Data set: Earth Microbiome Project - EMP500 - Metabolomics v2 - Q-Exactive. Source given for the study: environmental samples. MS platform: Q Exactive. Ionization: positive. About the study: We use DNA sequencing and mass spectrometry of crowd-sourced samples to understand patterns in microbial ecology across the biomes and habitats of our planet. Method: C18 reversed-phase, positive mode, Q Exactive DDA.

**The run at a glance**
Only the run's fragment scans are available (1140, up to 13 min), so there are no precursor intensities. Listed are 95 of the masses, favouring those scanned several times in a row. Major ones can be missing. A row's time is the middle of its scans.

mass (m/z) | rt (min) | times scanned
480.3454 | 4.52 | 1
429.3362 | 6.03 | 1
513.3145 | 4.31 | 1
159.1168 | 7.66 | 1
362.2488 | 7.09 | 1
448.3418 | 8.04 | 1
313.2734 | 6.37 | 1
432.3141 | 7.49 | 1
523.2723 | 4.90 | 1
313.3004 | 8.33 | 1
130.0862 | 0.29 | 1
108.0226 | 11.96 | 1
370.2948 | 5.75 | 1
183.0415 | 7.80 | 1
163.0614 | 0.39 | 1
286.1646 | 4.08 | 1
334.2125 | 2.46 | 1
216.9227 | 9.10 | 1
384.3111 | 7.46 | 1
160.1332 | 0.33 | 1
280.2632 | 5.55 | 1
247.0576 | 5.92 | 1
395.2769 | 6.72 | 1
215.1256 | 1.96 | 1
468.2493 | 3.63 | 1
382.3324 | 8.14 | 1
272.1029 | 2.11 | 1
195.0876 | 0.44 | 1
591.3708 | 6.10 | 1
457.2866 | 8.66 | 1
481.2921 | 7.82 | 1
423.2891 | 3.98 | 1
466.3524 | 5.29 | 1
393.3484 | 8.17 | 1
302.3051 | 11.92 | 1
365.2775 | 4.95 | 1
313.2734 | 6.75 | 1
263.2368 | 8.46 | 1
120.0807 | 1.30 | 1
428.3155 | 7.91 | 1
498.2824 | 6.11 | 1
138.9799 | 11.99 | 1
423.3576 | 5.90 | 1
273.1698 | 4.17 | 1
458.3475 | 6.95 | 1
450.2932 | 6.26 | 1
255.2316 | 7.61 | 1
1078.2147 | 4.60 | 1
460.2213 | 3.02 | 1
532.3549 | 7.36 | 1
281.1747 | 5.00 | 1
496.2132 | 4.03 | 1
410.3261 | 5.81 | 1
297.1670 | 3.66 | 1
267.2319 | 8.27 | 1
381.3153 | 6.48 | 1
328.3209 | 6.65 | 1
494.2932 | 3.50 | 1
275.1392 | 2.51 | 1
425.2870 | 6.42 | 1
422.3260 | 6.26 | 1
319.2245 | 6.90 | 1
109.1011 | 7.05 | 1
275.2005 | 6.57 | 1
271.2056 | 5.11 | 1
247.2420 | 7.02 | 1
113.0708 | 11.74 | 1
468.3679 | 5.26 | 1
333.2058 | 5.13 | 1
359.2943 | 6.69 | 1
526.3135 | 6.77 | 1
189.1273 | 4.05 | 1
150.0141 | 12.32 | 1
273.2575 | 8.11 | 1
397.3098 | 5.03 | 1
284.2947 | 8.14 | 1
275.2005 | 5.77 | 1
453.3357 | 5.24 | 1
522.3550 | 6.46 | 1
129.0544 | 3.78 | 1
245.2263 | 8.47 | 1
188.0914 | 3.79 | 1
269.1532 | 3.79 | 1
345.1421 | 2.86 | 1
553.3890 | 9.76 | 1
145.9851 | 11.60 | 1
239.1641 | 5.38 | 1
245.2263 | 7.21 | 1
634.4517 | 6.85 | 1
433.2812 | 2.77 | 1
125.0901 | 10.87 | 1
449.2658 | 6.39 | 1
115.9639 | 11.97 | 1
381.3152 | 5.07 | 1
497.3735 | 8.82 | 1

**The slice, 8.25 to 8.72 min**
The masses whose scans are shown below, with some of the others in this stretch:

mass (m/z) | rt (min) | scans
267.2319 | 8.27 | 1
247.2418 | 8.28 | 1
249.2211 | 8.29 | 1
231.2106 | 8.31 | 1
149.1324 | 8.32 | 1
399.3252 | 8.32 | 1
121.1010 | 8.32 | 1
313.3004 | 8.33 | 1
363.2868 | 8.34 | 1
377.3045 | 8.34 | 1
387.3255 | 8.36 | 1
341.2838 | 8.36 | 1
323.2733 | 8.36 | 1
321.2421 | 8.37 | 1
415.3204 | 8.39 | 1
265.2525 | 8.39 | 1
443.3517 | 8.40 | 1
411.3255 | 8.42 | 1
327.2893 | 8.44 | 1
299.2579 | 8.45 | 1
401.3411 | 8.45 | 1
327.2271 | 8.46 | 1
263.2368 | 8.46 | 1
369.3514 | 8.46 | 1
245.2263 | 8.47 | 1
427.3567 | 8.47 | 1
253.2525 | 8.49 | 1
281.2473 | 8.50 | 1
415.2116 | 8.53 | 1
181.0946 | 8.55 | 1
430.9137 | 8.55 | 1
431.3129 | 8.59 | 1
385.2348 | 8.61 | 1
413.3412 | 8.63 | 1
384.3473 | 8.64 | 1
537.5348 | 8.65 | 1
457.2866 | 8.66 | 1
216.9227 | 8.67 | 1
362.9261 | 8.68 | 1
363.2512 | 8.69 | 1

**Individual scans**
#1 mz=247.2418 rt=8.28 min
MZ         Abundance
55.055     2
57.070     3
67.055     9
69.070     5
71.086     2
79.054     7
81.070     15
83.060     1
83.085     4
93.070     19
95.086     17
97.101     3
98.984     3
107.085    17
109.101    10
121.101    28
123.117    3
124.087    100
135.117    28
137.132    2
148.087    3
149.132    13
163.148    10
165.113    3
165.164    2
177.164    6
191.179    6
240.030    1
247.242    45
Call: Composition C18H31+; not identified further.
Structure candidates, most likely first: octadeca-7,9,12-trien-6-ol, CCCCCC=CCC=CC=CC(O)CCCCC as [M+H-H2O]+, p=16%; octadeca-9,12,15-trien-8-ol, CCC=CCC=CCC=CC(O)CCCCCCC as [M+H-H2O]+, p=8%; octadeca-3,6,9,12-tetraene, CCC=CCC=CCC=CCC=CCCCCC as [M+H]+, p=6%; something else, p=70%
Peak assignments: 67.055: C5H7+; 69.070: C5H9+; 79.054: C6H7+; 81.070: C6H9+; 93.070: C7H9+; 95.086: C7H11+; 107.085: C8H11+; 109.101: C8H13+; 121.101: C9H13+; 135.117: C10H15+; 149.132: C11H17+ (C7H14 lost); 163.148: C12H19+ (C6H12 lost); 177.164: C13H21+ (C5H10 lost); 191.179: C14H23+ (C4H8 lost); 247.242: C18H31+ (precursor)

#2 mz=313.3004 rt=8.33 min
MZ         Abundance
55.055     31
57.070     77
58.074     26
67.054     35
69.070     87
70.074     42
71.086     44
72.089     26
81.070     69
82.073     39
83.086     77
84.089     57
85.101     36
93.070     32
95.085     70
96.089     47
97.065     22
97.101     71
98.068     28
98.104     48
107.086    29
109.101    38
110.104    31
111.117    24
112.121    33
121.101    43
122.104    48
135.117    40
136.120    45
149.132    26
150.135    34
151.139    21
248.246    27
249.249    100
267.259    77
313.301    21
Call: Neutral losses: C2H6O to 267.259. Low-mass fragments fit 111.117 C8H15+, 109.101 C8H13+, 107.086 C8H11+, 97.101 C7H13+, 97.065 C6H9O+, 95.085 C7H11+, 93.070 C7H9+, 85.101 C6H13+, 83.086 C6H11+, 81.070 C6H9+, 71.086 C5H11+, 69.070 C5H9+, 67.054 C5H7+, 57.070 C4H9+, 55.055 C4H7+.

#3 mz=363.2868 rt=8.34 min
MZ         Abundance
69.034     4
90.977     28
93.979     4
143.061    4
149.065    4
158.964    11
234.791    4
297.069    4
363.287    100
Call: Composition C21H40NaO3+; not identified further. This ion alone may not settle the call.

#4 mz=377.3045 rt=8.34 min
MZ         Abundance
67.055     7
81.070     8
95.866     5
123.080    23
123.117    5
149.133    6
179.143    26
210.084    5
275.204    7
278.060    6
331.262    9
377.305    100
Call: Best ion formula, uncertain: C24H41O3+.
Peak assignments: 67.055: C5H7+; 81.070: C6H9+; 123.080: C8H11O+; 123.117: C9H15+; 179.143: C12H19O+; 331.262: C22H35O2+ (C2H6O lost); 377.305: C24H41O3+ (precursor)

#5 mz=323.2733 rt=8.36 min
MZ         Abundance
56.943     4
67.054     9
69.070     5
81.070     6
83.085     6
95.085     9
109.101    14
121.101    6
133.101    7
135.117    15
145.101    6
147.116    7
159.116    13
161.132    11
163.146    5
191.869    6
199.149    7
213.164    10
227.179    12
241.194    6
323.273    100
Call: Best ion formula, uncertain: C24H35+.
Peak assignments: 67.054: C5H7+; 69.070: C5H9+; 81.070: C6H9+; 83.085: C6H11+; 95.085: C7H11+; 109.101: C8H13+; 121.101: C9H13+; 133.101: C10H13+; 135.117: C10H15+; 145.101: C11H13+; 147.116: C11H15+; 159.116: C12H15+; 161.132: C12H17+; 199.149: C15H19+; 213.164: C16H21+; 227.179: C17H23+ (C7H12 lost); 241.194: C18H25+ (C6H10 lost); 323.273: C24H35+ (precursor)

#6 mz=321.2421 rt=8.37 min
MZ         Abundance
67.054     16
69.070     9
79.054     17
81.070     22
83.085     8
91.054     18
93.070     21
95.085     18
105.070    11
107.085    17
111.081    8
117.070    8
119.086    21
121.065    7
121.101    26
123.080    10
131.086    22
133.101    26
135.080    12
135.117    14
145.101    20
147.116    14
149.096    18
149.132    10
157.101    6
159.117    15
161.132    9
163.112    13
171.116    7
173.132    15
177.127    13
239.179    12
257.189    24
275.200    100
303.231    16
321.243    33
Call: A weak lead: FA 18:4;O ethyl ester, C20H32O3, [M+H]+.
Peak assignments: 67.054: C5H7+; 69.070: C5H9+; 79.054: C6H7+; 81.070: C6H9+; 83.085: C6H11+; 91.054: C7H7+; 93.070: C7H9+; 95.085: C7H11+; 105.070: C8H9+; 107.085: C8H11+; 111.081: C7H11O+; 117.070: C9H9+; 119.086: C9H11+; 121.065: C8H9O+; 121.101: C9H13+; 123.080: C8H11O+; 131.086: C10H11+; 133.101: C10H13+; 135.080: C9H11O+; 135.117: C10H15+; 145.101: C11H13+; 147.116: C11H15+; 149.096: C10H13O+; 149.132: C11H17+; 157.101: C12H13+; 159.117: C12H15+; 161.132: C12H17+; 163.112: C11H15O+; 171.116: C13H15+; 173.132: C13H17+; 177.127: C12H17O+; 239.179: C18H23+; 257.189: C18H25O+; 275.200: C18H27O2+ (C2H6O lost); 303.231: C20H31O2+ (H2O lost); 321.243: C20H33O3+ (precursor)

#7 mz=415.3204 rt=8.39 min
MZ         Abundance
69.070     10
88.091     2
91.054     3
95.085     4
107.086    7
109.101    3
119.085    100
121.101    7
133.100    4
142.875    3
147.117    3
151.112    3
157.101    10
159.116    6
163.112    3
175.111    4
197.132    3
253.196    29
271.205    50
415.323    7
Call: Tentatively diosgenin, CC1CCC2(OC1)OC1CC3C4CC=C5CC(O)CCC5(C)C4CCC3(C)C1C2C (C27H42O3, [M+H]+).
Structure candidates for C27H42O3 [M+H]+, most likely first: diosgenin, CC1CCC2(OC1)OC1CC3C4CC=C5CC(O)CCC5(C)C4CCC3(C)C1C2C, p=62%; CC1CCC2(OC1)OC1CC3C4CC(O)C5CC=CCC5(C)C4CCC3(C)C1C2C, p=9%; CC1CCC2(OC1)OC1CC3C4CC=C5CC(O)CCC5(C)C4CCC3C1(C)C2C, p=6%; CC1CCC2(OC1)OC1C(O)C3C4CCC5CC=CCC5(C)C4CCC3(C)C1C2C, p=4%; something else, p=19%
Peak assignments: 69.070: C5H9+; 95.085: C7H11+; 107.086: C8H11+; 119.085: C9H11+; 121.101: C9H13+; 157.101: C12H13+; 159.116: C12H15+; 253.196: C19H25+; 271.205: C19H27O+; 415.323: C27H43O3+ (precursor)

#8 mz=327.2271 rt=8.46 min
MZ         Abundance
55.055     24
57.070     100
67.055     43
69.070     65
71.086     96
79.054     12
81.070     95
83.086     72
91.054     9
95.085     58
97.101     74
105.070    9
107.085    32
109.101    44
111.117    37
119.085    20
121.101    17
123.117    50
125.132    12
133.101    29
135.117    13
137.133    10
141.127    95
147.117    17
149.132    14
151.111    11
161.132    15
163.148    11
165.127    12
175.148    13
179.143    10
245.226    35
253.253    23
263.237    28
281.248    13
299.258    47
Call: Low-mass fragments fit 165.127 C11H17O+, 163.148 C12H19+, 161.132 C12H17+, 151.111 C10H15O+, 149.132 C11H17+, 147.117 C11H15+, 141.127 C9H17O+, 137.133 C10H17+, 135.117 C10H15+, 133.101 C10H13+, 125.132 C9H17+, 123.117 C9H15+, 121.101 C9H13+, 119.085 C9H11+, 111.117 C8H15+, 109.101 C8H13+, 107.085 C8H11+, 105.070 C8H9+, 97.101 C7H13+, 95.085 C7H11+, 91.054 C7H7+, 83.086 C6H11+, 81.070 C6H9+, 79.054 C6H7+, 71.086 C5H11+, 69.070 C5H9+, 67.055 C5H7+, 57.070 C4H9+, 55.055 C4H7+. Candidate ion formulas, none certain: C17H31N2O4+, score 0.32.

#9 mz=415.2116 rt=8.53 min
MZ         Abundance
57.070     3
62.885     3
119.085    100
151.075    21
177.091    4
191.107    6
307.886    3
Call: Best ion formula, uncertain: C24H31O6+.
Peak assignments: 119.085: C9H11+; 151.075: C9H11O2+; 177.091: C11H13O2+; 191.107: C12H15O2+

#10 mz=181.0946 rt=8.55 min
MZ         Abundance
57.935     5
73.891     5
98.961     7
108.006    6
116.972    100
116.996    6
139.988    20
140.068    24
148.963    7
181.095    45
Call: Best ion formula, uncertain: C7H14N2NaO2+. Much of the strong signal is not assigned to this ion.

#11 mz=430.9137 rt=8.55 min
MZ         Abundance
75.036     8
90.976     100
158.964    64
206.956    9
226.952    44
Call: Reads as salt cluster ion.

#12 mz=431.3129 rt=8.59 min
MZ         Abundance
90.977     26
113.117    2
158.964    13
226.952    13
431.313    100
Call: Best ion formula, uncertain: C25H44NaO4+. This ion alone may not settle the call.

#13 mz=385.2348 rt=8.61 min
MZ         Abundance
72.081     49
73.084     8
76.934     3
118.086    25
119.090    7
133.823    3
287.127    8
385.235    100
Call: Best ion formula, uncertain: C22H34NaO4+.

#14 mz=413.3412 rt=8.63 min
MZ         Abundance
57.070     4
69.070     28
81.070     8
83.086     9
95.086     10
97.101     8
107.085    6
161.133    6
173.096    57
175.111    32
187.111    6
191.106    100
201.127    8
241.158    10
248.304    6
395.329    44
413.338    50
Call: C28H45O2+; most likely C28H44O2 as [M+H]+. No structure assigned.
Structure candidates for C28H44O2 [M+H]+, most likely first: CC(C)C(C)CCC(C)C1CCC2C3=C(CCC21C)C1(C)CCC(O)CC1=CC3=O (in silico), p=15%; something else, p=85%
Peak assignments: 57.070: C4H9+; 69.070: C5H9+; 81.070: C6H9+; 83.086: C6H11+; 95.086: C7H11+; 97.101: C7H13+; 107.085: C8H11+; 161.133: C12H17+; 173.096: C12H13O+; 175.111: C12H15O+; 187.111: C13H15O+; 191.106: C12H15O2+; 201.127: C14H17O+; 241.158: C17H21O+; 413.338: C28H45O2+ (precursor)

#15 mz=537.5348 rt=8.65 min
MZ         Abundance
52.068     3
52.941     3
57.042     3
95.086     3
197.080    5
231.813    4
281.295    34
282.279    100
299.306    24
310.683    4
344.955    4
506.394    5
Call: [M+H]+ of C34H68N2O2; probably N-[2-(hexadecanoylamino)ethyl]hexadecanamide, CCCCCCCCCCCCCCCC(=O)NCCNC(=O)CCCCCCCCCCCCCCC or a near isomer.
Peak assignments: 281.295: C18H37N2+; 282.279: C18H36NO+; 299.306: C18H39N2O+

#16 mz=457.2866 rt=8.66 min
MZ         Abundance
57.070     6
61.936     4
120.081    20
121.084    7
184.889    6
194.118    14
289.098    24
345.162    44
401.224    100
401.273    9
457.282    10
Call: Neutral losses: C4H8 to 401.224. Low-mass fragments fit 120.081 C8H10N+, 57.070 C4H9+.

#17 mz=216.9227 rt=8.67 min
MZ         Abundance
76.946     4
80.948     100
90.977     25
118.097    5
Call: Reads as inorganic or metal-containing ion.

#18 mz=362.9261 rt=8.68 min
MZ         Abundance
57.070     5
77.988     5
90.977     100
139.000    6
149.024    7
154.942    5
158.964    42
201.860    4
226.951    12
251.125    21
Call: Reads as salt cluster ion.

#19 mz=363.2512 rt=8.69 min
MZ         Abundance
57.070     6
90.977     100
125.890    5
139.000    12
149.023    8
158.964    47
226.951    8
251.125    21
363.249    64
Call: Composition C20H36NaO4+; not identified further. Much of the strong signal is not assigned to this ion.

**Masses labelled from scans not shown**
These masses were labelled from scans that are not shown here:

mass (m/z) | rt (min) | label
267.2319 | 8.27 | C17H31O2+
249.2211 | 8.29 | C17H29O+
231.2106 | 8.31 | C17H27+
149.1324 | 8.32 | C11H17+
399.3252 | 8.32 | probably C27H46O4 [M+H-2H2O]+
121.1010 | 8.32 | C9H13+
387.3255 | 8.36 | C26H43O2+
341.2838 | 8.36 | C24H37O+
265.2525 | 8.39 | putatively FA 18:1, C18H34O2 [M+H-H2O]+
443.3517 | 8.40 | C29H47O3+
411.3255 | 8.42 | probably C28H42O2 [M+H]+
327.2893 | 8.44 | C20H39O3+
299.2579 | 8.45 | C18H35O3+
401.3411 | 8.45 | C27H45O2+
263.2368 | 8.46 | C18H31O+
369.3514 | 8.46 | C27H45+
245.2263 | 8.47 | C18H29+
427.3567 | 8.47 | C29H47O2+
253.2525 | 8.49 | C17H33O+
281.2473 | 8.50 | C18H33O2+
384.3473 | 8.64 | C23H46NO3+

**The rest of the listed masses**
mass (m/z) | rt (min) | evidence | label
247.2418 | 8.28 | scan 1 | C18H31+
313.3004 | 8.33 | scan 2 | no label
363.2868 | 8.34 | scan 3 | probably C21H40NaO3+
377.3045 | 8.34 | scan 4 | tentatively C24H41O3+
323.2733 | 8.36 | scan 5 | tentatively C24H35+
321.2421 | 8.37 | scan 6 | tentatively FA 18:4;O ethyl ester, C20H32O3 [M+H]+
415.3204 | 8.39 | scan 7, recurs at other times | tentatively diosgenin, C27H42O3 [M+H]+ (perhaps background, or a peak's tail)
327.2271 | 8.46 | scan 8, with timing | probably [M+2Na-H]+ of the molecule that gives 265.2525 (putatively FA 18:1)
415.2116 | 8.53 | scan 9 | tentatively C24H31O6+
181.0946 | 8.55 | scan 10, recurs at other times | tentatively C7H14N2NaO2+ (the spectrum may be mixed) (perhaps background, or a peak's tail)
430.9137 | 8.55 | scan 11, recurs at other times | probably a salt cluster ion (perhaps background, or a peak's tail)
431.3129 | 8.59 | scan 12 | tentatively C25H44NaO4+
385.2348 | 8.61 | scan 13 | tentatively C22H34NaO4+
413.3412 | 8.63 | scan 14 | probably C28H44O2 [M+H]+
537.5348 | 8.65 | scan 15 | likely N-[2-(hexadecanoylamino)ethyl]hexadecanamide or an isomer, C34H68N2O2 [M+H]+, usually a lab contaminant
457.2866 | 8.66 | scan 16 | no label
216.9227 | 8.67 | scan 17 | probably an inorganic or metal-containing ion
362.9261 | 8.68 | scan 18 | probably a salt cluster ion
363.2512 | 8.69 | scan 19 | probably C20H36NaO4+ (the spectrum may be mixed)

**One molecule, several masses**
- At 8.39 min, 2 masses probably come from one molecule, putatively FA 18:1 (C18H34O2): 265.2525 [M+H-H2O]+ and 327.2271 [M+2Na-H]+.